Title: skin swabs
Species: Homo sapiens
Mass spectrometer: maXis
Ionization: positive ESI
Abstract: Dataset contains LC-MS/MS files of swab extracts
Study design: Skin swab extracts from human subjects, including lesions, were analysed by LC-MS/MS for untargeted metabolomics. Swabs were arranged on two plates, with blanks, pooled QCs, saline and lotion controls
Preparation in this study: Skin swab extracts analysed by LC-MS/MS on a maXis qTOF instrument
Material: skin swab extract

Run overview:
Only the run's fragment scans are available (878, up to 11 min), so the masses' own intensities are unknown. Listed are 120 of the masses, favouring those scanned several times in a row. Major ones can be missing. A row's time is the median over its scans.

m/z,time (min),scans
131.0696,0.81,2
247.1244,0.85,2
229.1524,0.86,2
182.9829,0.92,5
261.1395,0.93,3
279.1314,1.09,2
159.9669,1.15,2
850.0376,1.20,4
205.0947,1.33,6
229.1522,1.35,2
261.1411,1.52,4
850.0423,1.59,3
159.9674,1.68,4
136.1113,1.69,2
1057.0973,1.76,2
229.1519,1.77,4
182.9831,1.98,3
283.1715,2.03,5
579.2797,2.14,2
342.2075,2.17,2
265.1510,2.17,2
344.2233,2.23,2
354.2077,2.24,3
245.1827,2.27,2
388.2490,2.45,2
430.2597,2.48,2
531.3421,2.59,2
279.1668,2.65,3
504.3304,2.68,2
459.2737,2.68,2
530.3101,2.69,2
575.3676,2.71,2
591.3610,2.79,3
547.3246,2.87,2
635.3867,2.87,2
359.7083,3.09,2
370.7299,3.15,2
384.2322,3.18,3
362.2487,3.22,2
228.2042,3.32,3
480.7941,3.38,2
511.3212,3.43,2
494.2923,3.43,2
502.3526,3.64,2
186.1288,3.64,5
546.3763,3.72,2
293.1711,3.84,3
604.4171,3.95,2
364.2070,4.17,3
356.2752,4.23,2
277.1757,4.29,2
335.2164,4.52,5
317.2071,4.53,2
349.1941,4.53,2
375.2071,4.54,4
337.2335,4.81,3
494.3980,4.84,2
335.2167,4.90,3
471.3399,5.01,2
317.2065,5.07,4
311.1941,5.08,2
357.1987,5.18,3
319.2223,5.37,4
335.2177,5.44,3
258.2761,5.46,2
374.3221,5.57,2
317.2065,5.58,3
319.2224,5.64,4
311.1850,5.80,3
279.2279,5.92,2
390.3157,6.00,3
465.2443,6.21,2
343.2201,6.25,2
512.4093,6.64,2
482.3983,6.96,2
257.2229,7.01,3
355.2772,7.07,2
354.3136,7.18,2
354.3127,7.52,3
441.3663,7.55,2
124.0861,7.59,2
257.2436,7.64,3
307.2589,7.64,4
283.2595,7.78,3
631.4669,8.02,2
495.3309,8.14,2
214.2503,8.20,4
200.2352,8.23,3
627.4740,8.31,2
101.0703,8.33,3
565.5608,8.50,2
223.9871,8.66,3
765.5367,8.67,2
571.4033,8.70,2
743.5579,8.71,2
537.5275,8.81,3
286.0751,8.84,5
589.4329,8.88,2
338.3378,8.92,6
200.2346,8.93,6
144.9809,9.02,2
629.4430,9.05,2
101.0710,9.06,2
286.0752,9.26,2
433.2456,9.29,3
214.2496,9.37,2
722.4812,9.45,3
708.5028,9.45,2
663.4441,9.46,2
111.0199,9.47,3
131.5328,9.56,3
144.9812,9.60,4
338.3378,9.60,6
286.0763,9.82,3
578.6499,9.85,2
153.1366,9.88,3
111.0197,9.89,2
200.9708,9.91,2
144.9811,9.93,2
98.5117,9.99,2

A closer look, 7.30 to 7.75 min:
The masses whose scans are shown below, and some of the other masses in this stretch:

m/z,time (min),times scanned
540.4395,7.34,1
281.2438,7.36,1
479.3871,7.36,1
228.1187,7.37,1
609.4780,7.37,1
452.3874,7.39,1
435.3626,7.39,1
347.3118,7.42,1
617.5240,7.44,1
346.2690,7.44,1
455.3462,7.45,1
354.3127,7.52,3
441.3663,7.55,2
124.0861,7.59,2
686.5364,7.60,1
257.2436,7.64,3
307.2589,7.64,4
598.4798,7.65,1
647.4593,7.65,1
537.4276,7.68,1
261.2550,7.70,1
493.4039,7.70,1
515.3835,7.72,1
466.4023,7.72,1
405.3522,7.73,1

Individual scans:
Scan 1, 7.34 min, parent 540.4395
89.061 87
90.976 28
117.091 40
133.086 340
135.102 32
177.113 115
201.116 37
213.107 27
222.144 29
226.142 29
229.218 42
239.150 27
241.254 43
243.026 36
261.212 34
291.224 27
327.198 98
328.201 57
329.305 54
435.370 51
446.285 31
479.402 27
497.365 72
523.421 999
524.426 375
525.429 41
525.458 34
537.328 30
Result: Tentative composition C28H62NO8+. This ion alone may not settle the call. Confidence 0.61.
Annotated peaks: 523.421 C28H59O8+ (loss of NH3) | 435.370 C24H51O6+ | 327.198 C14H31O8+ | 241.254 C16H33O+ | 229.218 C14H29O2+ | 117.091 C6H13O2+

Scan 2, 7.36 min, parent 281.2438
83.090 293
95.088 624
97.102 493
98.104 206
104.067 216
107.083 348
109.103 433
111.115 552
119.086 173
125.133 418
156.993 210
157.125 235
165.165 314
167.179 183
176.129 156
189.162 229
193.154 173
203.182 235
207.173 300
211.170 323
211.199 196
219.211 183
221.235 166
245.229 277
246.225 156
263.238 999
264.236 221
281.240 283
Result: Tentative composition C18H33O2+. This scan alone may not settle the call.

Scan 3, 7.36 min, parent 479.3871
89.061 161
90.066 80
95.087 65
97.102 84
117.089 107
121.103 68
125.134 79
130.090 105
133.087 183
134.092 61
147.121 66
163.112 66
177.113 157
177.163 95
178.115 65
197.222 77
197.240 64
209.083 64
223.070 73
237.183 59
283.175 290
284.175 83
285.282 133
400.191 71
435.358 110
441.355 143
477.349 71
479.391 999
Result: By mass alone: 97.102 C7H13+, 95.087 C7H11+, 89.061 C4H9O2+. Commonly read as 89.061 (polyethylene glycol unit), though other structures fit.

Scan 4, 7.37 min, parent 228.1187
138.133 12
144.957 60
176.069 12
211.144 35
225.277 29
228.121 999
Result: Tentative composition C9H19NNaO4+. This ion alone may not settle the call.

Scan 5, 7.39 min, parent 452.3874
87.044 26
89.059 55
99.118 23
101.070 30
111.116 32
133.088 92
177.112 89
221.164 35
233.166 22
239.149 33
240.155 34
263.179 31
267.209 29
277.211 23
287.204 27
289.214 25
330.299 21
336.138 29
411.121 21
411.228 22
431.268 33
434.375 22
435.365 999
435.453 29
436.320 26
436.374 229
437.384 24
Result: Likely formula C24H50O6 ([M+NH4]+, ion C24H54NO6+). Confidence 0.78.
Ranked candidates for C24H50O6 [M+NH4]+: CCCCCCCCCCCCCCOCCOCCOCCOCCOCCO: 0.52 | not listed: 0.48
Annotated peaks: 435.365 C24H51O6+ (loss of NH3)

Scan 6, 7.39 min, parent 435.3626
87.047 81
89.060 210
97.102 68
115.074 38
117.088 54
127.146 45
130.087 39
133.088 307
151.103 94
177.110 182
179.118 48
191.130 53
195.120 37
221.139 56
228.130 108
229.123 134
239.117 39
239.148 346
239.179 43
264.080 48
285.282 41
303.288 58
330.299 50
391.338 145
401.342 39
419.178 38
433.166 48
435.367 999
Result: Elutes with scan 5, and the two masses fit one molecule, C24H50O6, as [M+NH4]+ there and [M+H]+ here. The ion is then C24H51O6+.

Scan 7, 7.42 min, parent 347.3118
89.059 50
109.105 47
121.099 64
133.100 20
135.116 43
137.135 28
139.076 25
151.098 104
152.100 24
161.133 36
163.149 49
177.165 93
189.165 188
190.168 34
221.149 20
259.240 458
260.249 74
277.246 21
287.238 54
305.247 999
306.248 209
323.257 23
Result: The ion is C20H43O4+. Some main peaks are unassigned, so the spectrum may be mixed.

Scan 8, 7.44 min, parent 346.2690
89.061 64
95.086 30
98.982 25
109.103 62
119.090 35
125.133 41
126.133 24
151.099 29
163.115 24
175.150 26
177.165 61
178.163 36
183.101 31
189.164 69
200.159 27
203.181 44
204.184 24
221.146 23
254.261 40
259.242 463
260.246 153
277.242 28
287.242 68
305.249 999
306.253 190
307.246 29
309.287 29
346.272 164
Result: Tentative composition C22H36NO2+. Confidence 0.70.
Annotated peaks: 346.272 precursor | 305.249 C20H33O2+ (loss of C2H3N) | 259.242 C19H31+ (loss of C3H5NO2) | 203.181 C15H23+ | 189.164 C14H21+ | 177.165 C13H21+ | 125.133 C9H17+ | 109.103 C8H13+

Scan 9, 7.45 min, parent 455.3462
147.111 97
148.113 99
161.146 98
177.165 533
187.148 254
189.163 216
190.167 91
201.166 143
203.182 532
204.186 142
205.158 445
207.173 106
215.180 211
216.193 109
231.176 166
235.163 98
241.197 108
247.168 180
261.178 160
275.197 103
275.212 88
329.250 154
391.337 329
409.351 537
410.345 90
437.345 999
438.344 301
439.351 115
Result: The ion is C30H47O3+. This scan alone may not settle the call. Confidence 0.91.
Annotated peaks: 437.345 C30H45O2+ (loss of H2O) | 391.337 C29H43+ (loss of CH2O2 + H2O) | 329.250 C22H33O2+ | 247.168 C16H23O2+ | 241.197 C18H25+ | 231.176 C16H23O+ | 215.180 C16H23+ | 207.173 C14H23O+ | 205.158 C14H21O+ | 201.166 C15H21+ | 189.163 C14H21+ | 187.148 C14H19+ | 177.165 C13H21+

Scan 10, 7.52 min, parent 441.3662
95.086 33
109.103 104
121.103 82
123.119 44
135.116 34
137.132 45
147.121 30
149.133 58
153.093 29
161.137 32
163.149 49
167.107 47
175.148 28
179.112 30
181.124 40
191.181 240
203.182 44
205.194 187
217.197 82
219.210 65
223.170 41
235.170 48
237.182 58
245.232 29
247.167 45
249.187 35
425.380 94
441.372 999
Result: By mass alone: 163.149 C12H19+, 149.133 C11H17+.

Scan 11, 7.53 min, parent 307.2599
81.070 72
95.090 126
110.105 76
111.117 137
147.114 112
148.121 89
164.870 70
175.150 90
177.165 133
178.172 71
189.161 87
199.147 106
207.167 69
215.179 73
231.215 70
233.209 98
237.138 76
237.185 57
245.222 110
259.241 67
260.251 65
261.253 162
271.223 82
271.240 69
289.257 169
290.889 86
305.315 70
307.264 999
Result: The ion is C20H35O2+. This scan alone may not settle the call.

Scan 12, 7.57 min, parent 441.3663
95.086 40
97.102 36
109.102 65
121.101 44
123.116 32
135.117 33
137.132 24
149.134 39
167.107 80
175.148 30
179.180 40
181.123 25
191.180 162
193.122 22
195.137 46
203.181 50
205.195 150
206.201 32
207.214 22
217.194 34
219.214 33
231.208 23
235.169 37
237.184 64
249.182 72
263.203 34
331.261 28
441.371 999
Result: Tentative formulas, best first: C25H49N2O4+ 0.83. The first would be C25H48N2O4 as [M+H]+. Assuming C25H49N2O4+: fragment formulas: 249.182 C11H25N2O4+, 237.184 C15H25O2+, 235.169 C15H23O2+, 231.208 C12H27N2O2+, 217.194 C16H25+, 205.195 C15H25+, 203.181 C15H23+, 195.137 C12H19O2+, 193.122 C12H17O2+, 191.180 C14H23+, 181.123 C11H17O2+, 179.180 C13H23+, 175.148 C13H19+, 167.107 C10H15O2+, 149.134 C11H17+, 137.132 C10H17+, 135.117 C10H15+, 123.116 C9H15+, 121.101 C9H13+, 109.102 C8H13+, 97.102 C7H13+, 95.086 C7H11+.

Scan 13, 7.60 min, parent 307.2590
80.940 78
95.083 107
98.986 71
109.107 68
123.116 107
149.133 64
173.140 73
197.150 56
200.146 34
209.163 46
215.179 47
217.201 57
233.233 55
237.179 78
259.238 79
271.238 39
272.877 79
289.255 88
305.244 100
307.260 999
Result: Tentative composition C20H35O2+. This scan alone may not settle the call.

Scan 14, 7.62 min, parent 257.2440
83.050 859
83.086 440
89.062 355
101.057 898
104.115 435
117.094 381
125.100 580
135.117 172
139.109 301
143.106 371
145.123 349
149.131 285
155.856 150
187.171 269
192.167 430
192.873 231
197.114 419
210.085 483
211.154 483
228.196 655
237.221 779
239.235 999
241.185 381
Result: Tentative composition C16H33O2+. This scan alone may not settle the call.

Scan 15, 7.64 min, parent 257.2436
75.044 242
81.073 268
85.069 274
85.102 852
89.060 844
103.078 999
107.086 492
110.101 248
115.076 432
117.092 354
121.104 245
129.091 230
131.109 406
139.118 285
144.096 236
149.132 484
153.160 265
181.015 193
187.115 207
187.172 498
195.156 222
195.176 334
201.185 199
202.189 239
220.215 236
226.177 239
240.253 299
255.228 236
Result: Not annotated.

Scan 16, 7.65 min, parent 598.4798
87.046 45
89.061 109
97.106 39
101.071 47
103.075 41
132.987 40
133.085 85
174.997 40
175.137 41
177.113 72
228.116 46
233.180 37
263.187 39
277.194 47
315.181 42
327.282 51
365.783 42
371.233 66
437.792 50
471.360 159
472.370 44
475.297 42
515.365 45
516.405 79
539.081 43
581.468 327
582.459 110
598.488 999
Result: By mass alone: 101.071 C4H9N2O+, 89.061 C4H9O2+, 87.046 C4H7O2+. Commonly read as 89.061 (polyethylene glycol unit), though other structures fit.

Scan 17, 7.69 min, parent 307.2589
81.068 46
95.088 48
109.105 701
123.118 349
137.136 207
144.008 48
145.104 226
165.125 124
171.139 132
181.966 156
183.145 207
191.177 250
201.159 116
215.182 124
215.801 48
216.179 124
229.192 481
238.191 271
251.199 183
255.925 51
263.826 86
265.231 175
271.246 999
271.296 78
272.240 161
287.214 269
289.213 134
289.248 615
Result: Neutral losses: H2O to 289.248.

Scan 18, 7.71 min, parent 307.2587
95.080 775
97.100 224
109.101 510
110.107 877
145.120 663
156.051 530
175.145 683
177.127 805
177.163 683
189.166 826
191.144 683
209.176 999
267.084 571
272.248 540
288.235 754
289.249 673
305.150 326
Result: Neutral losses: H2O to 289.249. By mass alone: 97.100 C7H13+.

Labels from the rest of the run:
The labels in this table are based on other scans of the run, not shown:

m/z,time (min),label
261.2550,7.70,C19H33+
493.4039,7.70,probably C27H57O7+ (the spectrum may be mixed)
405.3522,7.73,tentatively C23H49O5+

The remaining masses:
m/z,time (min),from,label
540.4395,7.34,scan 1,tentatively C28H62NO8+
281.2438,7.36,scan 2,tentatively C18H33O2+
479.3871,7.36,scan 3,unknown
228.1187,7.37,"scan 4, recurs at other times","tentatively C9H19NNaO4+ (perhaps background, or a peak's tail)"
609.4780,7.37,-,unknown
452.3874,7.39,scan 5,probably C24H50O6 [M+NH4]+
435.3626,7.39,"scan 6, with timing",probably [M+H]+ of the molecule that gives 452.3874 (C24H50O6)
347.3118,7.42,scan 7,probably C20H43O4+ (the spectrum may be mixed)
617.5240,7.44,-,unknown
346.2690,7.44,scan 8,tentatively C22H36NO2+
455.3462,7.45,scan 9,probably C30H47O3+
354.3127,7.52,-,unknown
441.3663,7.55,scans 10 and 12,unknown
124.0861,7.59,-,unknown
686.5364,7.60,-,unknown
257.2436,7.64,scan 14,tentatively C16H33O2+
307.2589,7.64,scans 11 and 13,probably C20H35O2+
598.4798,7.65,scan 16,unknown
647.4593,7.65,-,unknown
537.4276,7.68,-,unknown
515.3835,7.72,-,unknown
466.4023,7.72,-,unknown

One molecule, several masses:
- At 7.39 min, 2 masses probably come from one molecule, C24H50O6: 452.3874 [M+NH4]+ and 435.3626 [M+H]+.